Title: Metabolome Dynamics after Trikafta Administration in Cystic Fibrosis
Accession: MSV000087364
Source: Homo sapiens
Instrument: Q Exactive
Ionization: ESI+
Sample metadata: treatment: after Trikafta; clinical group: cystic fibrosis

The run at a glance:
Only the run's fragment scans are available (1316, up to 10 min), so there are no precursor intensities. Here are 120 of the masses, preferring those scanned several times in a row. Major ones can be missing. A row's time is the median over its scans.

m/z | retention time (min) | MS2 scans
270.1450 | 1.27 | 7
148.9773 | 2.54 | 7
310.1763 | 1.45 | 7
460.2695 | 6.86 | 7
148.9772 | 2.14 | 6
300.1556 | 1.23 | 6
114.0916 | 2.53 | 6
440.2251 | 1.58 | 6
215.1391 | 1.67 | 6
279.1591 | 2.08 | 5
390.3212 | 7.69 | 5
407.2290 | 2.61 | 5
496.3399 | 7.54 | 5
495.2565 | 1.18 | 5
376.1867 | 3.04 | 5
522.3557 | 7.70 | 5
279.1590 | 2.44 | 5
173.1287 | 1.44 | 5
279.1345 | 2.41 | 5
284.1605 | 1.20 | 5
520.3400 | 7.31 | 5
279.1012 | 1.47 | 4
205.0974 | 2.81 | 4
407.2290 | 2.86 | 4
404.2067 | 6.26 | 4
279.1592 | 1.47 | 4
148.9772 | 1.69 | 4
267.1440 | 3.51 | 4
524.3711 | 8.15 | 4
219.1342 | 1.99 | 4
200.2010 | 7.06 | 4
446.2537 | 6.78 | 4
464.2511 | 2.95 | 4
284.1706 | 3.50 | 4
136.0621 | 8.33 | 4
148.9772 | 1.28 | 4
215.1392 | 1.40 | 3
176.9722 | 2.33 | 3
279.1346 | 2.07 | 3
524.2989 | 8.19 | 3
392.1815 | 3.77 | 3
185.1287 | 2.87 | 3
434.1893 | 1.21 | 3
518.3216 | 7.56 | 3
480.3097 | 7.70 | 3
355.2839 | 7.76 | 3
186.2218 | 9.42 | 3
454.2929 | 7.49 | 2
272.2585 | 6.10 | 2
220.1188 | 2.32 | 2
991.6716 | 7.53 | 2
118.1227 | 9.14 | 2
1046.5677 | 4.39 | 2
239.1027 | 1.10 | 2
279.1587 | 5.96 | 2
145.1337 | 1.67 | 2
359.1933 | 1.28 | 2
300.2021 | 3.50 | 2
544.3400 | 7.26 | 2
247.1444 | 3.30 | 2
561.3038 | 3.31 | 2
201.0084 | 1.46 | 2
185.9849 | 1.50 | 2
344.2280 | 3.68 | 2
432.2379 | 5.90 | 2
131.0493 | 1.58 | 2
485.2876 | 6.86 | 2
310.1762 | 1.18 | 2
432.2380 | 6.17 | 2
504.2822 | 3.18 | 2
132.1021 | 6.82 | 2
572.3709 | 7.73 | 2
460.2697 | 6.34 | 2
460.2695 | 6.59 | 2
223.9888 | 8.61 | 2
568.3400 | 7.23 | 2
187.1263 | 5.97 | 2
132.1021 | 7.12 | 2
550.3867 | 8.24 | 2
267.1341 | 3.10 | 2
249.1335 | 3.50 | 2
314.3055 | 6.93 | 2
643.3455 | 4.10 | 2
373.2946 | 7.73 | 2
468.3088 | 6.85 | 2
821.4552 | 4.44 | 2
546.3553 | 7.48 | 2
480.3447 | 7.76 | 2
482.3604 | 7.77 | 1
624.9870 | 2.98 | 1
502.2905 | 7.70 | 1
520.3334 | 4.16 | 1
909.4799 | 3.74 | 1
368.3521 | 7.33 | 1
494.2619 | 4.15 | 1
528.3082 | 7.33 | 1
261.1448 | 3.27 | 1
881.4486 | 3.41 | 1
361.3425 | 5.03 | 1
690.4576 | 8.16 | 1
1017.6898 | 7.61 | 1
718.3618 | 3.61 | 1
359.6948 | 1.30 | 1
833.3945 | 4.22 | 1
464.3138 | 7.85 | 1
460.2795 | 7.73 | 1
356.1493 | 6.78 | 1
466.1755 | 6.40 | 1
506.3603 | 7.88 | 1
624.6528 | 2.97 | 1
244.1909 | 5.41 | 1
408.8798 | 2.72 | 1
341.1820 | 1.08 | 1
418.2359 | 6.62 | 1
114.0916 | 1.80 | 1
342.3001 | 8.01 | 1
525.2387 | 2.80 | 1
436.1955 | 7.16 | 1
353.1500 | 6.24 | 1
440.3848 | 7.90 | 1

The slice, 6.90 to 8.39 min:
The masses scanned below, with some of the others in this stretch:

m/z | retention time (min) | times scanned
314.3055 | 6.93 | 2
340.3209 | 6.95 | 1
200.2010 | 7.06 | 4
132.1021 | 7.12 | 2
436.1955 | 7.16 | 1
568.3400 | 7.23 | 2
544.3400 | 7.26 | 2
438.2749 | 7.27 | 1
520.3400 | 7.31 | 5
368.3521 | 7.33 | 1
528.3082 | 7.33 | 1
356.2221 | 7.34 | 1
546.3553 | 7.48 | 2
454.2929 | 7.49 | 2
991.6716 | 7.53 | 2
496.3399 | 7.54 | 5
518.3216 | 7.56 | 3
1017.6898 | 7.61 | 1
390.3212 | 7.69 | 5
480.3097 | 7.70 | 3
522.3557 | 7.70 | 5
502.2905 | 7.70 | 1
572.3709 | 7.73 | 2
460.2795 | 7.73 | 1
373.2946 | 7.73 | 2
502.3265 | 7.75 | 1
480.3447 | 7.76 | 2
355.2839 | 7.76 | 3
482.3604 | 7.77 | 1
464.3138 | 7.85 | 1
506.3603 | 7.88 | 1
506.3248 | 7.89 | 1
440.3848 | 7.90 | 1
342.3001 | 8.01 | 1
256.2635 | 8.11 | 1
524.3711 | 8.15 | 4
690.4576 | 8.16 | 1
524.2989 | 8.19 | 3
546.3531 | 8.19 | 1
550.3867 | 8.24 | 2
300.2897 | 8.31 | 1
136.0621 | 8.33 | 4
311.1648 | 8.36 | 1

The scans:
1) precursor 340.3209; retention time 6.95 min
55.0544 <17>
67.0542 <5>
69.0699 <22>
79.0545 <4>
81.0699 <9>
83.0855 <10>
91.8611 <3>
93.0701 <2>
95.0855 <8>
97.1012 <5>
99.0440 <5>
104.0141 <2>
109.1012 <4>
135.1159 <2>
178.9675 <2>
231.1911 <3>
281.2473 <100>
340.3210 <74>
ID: Probably FA 16:1 ester of choline, C21H42NO2, as [M]+.
Fragment ions:
55.0544: C4H7+
67.0542: C5H7+
69.0699: C5H9+
81.0699: C6H9+
83.0855: C6H11+
95.0855: C7H11+
97.1012: C7H13+
99.0440: C5H7O2+
281.2473: C18H33O2+ (C3H9N lost)
340.3210: C21H42NO2+ (precursor)

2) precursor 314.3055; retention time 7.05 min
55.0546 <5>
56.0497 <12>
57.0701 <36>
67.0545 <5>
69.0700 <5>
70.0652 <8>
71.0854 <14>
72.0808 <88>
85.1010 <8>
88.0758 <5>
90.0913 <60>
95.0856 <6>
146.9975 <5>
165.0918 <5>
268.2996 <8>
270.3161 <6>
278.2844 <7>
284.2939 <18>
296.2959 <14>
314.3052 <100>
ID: The ion is C19H40NO2+.
Fragment ions:
55.0546: C4H7+
56.0497: C3H6N+
57.0701: C4H9+
67.0545: C5H7+
69.0700: C5H9+
70.0652: C4H8N+
71.0854: C5H11+
72.0808: C4H10N+
85.1010: C6H13+
88.0758: C4H10NO+
90.0913: C4H12NO+
95.0856: C7H11+
268.2996: C18H38N+ (CH2O2 lost)
270.3161: C18H40N+ (CO2 lost)
278.2844: C19H36N+ (2 H2O lost)
284.2939: C18H38NO+ (CH2O lost)
314.3052: C19H40NO2+ (precursor)

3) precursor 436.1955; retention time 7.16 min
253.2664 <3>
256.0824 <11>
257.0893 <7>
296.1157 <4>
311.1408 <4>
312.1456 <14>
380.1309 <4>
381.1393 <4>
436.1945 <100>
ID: Unassigned.

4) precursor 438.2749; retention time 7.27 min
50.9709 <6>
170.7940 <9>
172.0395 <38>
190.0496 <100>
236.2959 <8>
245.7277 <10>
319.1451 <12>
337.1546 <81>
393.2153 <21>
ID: Candidate ion formulas, none certain: C26H36N3O3+ 0.42.

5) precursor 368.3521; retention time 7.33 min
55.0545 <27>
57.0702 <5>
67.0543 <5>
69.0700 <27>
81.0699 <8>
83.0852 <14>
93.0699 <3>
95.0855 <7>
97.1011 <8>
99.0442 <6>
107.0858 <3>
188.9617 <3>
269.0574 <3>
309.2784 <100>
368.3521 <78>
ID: A weak lead: FA 18:1 ester of choline, C23H46NO2, [M]+.
Fragment ions:
55.0545: C4H7+
57.0702: C4H9+
67.0543: C5H7+
69.0700: C5H9+
81.0699: C6H9+
83.0852: C6H11+
95.0855: C7H11+
97.1011: C7H13+
99.0442: C5H7O2+
309.2784: C20H37O2+ (C3H9N lost)
368.3521: C23H46NO2+ (precursor)

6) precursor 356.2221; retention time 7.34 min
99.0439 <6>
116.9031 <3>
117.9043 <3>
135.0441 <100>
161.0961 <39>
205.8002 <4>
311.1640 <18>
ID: The ion is C22H30NO3+.
Fragment ions:
99.0439: C5H7O2+
135.0441: C8H7O2+
161.0961: C11H13O+
311.1640: C20H23O3+ (C2H7N lost)

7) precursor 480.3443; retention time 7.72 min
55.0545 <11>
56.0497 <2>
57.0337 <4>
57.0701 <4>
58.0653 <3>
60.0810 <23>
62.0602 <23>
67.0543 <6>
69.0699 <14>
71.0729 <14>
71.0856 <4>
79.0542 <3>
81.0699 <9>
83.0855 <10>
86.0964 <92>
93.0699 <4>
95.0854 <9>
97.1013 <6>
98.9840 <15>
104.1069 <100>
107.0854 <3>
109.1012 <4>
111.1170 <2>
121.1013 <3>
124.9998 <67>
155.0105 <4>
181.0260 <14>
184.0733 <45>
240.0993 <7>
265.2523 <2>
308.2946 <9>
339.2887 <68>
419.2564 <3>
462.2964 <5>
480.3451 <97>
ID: [M+H]+ of C24H50NO6P. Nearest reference: LPC O-16:1; the fit is partial. Double-bond position and branching are not determined.
Fragment ions:
79.0542: C6H7+
81.0699: C6H9+
83.0855: C6H11+
86.0964: C5H12N+
93.0699: C7H9+
95.0854: C7H11+
98.9840: H4O4P+
104.1069: C5H14NO+
124.9998: C2H6O4P+
181.0260: C5H10O5P+
184.0733: C5H15NO4P+
240.0993: C8H19NO5P+
308.2946: C20H38NO+
339.2887: C21H39O3+
480.3451: C24H51NO6P+ (precursor)

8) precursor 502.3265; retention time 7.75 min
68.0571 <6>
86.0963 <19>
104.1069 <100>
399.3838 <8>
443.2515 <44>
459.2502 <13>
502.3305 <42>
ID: Elutes with scan 7, and the two masses fit one molecule, C24H50NO6P, as [M+H]+ there and [M+Na]+ here. So this ion is probably C24H50NNaO6P+.
Fragment ions:
86.0963: C5H12N+
104.1069: C5H14NO+
502.3305: C24H50NNaO6P+ (precursor)

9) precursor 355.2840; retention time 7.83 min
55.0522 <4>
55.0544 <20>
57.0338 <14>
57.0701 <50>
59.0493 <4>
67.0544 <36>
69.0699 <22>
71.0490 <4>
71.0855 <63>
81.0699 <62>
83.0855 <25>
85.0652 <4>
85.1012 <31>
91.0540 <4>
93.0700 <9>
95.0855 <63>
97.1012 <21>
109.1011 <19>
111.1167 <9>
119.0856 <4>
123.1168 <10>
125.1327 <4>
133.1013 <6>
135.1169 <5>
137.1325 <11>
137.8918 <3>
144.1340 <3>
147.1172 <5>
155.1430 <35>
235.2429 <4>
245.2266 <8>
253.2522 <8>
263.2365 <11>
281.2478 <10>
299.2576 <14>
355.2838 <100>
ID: The ion is C21H39O4+.
Fragment ions:
55.0544: C4H7+
57.0338: C3H5O+
57.0701: C4H9+
59.0493: C3H7O+
67.0544: C5H7+
69.0699: C5H9+
71.0490: C4H7O+
71.0855: C5H11+
81.0699: C6H9+
83.0855: C6H11+
85.0652: C5H9O+
85.1012: C6H13+
91.0540: C7H7+
93.0700: C7H9+
95.0855: C7H11+
97.1012: C7H13+
109.1011: C8H13+
111.1167: C8H15+
119.0856: C9H11+
123.1168: C9H15+
125.1327: C9H17+
133.1013: C10H13+
135.1169: C10H15+
137.1325: C10H17+
147.1172: C11H15+
155.1430: C10H19O+
235.2429: C17H31+
245.2266: C18H29+
253.2522: C17H33O+
263.2365: C18H31O+ (C3H8O3 lost)
281.2478: C18H33O2+ (C3H6O2 lost)
299.2576: C18H35O3+ (C3H4O lost)
355.2838: C21H39O4+ (precursor)

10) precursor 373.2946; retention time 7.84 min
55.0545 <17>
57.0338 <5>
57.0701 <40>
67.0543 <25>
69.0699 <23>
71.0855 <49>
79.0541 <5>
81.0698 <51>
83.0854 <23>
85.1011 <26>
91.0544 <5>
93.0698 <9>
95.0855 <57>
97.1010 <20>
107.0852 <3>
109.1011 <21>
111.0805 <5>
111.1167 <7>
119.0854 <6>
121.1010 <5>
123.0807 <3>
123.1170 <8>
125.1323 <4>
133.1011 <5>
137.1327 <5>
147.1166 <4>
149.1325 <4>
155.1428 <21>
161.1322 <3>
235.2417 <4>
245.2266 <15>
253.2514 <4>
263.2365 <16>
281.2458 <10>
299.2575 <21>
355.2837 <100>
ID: [M+H]+ of MG 18:1;O, C21H40O5.
Fragment ions:
55.0545: C4H7+
57.0338: C3H5O+
57.0701: C4H9+
67.0543: C5H7+
69.0699: C5H9+
71.0855: C5H11+
79.0541: C6H7+
81.0698: C6H9+
83.0854: C6H11+
85.1011: C6H13+
91.0544: C7H7+
93.0698: C7H9+
95.0855: C7H11+
97.1010: C7H13+
109.1011: C8H13+
111.0805: C7H11O+
111.1167: C8H15+
119.0854: C9H11+
121.1010: C9H13+
123.1170: C9H15+
133.1011: C10H13+
137.1327: C10H17+
155.1428: C10H19O+
235.2417: C17H31+
245.2266: C18H29+
263.2365: C18H31O+
299.2575: C18H35O3+ (C3H6O2 lost)
355.2837: C21H39O4+ (H2O lost)

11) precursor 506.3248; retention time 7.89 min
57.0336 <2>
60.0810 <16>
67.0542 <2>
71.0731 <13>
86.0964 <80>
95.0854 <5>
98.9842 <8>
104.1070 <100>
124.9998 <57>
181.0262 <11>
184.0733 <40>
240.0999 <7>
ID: LPC 17:2, C25H48NO7P, [M+H]+; lysophosphatidylcholine by its class-specific fragments. Double-bond position and branching are not determined.
Fragment ions:
60.0810: C3H10N+
86.0964: C5H12N+
95.0854: C7H11+
98.9842: H4O4P+
104.1070: C5H14NO+
124.9998: C2H6O4P+
181.0262: C5H10O5P+
184.0733: C5H15NO4P+
240.0999: C8H19NO5P+

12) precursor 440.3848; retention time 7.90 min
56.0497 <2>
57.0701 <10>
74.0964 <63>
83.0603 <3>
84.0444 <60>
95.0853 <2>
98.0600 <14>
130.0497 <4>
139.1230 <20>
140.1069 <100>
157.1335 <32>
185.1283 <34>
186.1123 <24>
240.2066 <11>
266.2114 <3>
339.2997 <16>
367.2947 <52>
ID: Tentatively CCCCCCCCCCCC(=O)NC(CCC(=O)NCCCC)C(=O)NCCCC or a related isomer (C25H49N3O3, [M+H]+).
Fragment ions:
57.0701: C4H9+
74.0964: C4H12N+
84.0444: C4H6NO+
98.0600: C5H8NO+
130.0497: C5H8NO3+
139.1230: C8H15N2+
140.1069: C8H14NO+
157.1335: C8H17N2O+
185.1283: C9H17N2O2+
186.1123: C9H16NO3+
240.2066: C13H26N3O+
339.2997: C20H39N2O2+
367.2947: C21H39N2O3+ (C4H11N lost)

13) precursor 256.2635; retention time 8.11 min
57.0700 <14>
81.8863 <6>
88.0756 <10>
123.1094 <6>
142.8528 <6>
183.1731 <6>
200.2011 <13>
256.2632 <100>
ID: The ion is C16H34NO+.
Ranked candidates for C16H33NO [M+H]+:
N-butyldodecanamide, CCCCCCCCCCCC(=O)NCCCC 0.11
none of these 0.89
Fragment ions:
57.0700: C4H9+
88.0756: C4H10NO+
200.2011: C12H26NO+ (C4H8 lost)
256.2632: C16H34NO+ (precursor)

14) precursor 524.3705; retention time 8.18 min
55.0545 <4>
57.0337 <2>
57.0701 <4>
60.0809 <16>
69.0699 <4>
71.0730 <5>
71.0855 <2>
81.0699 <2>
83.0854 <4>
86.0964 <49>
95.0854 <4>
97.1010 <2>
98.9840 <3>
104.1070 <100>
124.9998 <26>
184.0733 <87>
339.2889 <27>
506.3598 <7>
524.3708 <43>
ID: Lipid: LPC 18:0 (C26H54NO7P, [M+H]+).
Fragment ions:
55.0545: C4H7+
60.0809: C3H10N+
69.0699: C5H9+
83.0854: C6H11+
86.0964: C5H12N+
95.0854: C7H11+
104.1070: C5H14NO+
124.9998: C2H6O4P+
184.0733: C5H15NO4P+
339.2889: C21H39O3+
506.3598: C26H53NO6P+ (H2O lost)
524.3708: C26H55NO7P+ (precursor)

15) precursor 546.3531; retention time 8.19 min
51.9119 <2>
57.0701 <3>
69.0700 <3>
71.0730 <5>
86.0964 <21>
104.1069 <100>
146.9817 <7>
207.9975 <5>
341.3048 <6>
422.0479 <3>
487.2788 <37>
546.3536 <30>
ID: Elutes with scan 14, and together they fit one molecule, C26H54NO7P, as [M+H]+ there and [M+Na]+ here. [M+Na]+ of LPC 18:0, C26H54NO7P; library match, given at the level the spectrum supports. The spectrum gives chain length, not branching or attachment site.
Fragment ions:
86.0964: C5H12N+
104.1069: C5H14NO+
146.9817: C2H5NaO4P+
341.3048: C21H41O3+
487.2788: C23H45NaO7P+ (C3H9N lost)
546.3536: C26H54NNaO7P+ (precursor)

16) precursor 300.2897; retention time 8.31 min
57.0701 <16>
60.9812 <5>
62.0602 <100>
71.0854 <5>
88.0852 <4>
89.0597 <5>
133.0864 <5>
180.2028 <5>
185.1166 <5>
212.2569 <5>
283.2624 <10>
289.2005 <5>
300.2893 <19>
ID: Level 3: NAE 16:0 | C18H37NO2 | [M+H]+. Branching and the place of the chain on the backbone are not determined.
Fragment ions:
57.0701: C4H9+
62.0602: C2H8NO+
71.0854: C5H11+
283.2624: C18H35O2+ (NH3 lost)
300.2893: C18H38NO2+ (precursor)

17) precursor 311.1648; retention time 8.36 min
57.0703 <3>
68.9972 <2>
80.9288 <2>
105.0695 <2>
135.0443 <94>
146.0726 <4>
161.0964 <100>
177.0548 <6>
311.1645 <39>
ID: Avobenzone, C20H22O3, [M+H]+, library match (level 2). SMILES CC(C)(C)c1ccc(C(=O)CC(=O)c2ccc(OC)cc2)cc1.
Fragment ions:
57.0703: C4H9+ (piece *C(C)(C)C)
68.9972: C3HO2+
105.0695: C8H9+
135.0443: C8H7O2+ methylenedioxybenzyl or methoxybenzoyl
161.0964: C11H13O+ (piece *C(=O)c1ccc(C(C)(C)C)cc1)
177.0548: C10H9O3+ (piece *C(=O)CC(=O)c1ccc(OC)cc1)
311.1645: C20H23O3+ (precursor)

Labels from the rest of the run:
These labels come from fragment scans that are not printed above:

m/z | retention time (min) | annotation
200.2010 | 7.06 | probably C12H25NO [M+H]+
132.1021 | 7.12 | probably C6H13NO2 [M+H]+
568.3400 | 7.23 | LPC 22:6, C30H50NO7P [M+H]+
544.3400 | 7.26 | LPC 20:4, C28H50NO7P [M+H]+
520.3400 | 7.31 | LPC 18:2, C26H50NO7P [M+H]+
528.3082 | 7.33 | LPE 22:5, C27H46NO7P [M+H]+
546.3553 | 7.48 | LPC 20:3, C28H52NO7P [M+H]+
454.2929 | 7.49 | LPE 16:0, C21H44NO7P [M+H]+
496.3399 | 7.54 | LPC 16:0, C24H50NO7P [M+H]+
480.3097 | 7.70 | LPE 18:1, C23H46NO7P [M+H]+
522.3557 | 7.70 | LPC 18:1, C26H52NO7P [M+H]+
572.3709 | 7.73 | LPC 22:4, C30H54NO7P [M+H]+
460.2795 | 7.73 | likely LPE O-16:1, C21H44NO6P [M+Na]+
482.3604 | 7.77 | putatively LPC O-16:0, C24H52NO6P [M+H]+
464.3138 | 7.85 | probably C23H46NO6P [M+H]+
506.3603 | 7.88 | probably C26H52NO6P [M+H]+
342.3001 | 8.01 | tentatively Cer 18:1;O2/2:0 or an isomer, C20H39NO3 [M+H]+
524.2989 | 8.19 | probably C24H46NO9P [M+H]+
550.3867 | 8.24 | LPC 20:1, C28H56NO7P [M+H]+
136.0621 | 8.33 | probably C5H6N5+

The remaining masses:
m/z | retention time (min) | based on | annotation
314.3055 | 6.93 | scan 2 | C19H40NO2+
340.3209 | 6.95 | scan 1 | likely FA 16:1 ester of choline, C21H42NO2 [M]+
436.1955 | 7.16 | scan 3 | unlabelled
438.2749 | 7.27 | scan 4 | unlabelled
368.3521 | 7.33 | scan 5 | tentatively FA 18:1 ester of choline, C23H46NO2 [M]+
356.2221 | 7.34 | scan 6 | C22H30NO3+
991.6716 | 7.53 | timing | probably [2M+H]+ of the molecule that gives 496.3399 (LPC 16:0)
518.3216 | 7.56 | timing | probably [M+Na]+ of the molecule that gives 496.3399 (LPC 16:0)
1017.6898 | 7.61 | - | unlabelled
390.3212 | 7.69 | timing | probably [M+NH4]+ of the molecule that gives 373.2946 (MG 18:1;O)
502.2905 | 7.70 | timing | probably [M+Na]+ of the molecule that gives 480.3097 (LPE 18:1)
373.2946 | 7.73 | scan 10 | MG 18:1;O, C21H40O5 [M+H]+
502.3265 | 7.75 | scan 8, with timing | probably [M+Na]+ of the molecule that gives 480.3447 (tentatively LPC O-16:1 or an isomer)
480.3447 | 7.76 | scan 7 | tentatively LPC O-16:1 or an isomer, C24H50NO6P [M+H]+
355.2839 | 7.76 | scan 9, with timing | probably [M+H-H2O]+ of the molecule that gives 373.2946 (MG 18:1;O)
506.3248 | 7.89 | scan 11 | LPC 17:2, C25H48NO7P [M+H]+
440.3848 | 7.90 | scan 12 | tentatively CCCCCCCCCCCC(=O)NC(CCC(=O)NCCCC)C(=O)NCCCC or an isomer, C25H49N3O3 [M+H]+, usually a lab contaminant
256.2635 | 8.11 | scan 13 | C16H34NO+
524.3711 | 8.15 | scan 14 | LPC 18:0, C26H54NO7P [M+H]+
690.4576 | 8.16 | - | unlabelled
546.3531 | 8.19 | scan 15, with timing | probably [M+Na]+ of the molecule that gives 524.3711 (LPC 18:0)
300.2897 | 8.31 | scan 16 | NAE 16:0, C18H37NO2 [M+H]+
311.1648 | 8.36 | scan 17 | putatively Avobenzone, C20H22O3 [M+H]+

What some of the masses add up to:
- At 7.54 min, 3 masses probably come from one molecule, LPC 16:0 (C24H50NO7P): 496.3399 [M+H]+, 518.3216 [M+Na]+ and 991.6716 [2M+H]+.
- At 7.70 min, 2 masses probably come from one molecule, LPE 18:1 (C23H46NO7P): 480.3097 [M+H]+ and 502.2905 [M+Na]+.
- At 7.73 min, 3 masses probably come from one molecule, MG 18:1;O (C21H40O5): 373.2946 [M+H]+, 390.3212 [M+NH4]+ and 355.2839 [M+H-H2O]+.
- At 7.76 min, 2 masses probably come from one molecule, tentatively LPC O-16:1 or an isomer (C24H50NO6P): 480.3447 [M+H]+ and 502.3265 [M+Na]+.
- At 8.15 min, 2 masses probably come from one molecule, LPC 18:0 (C26H54NO7P): 524.3711 [M+H]+ and 546.3531 [M+Na]+.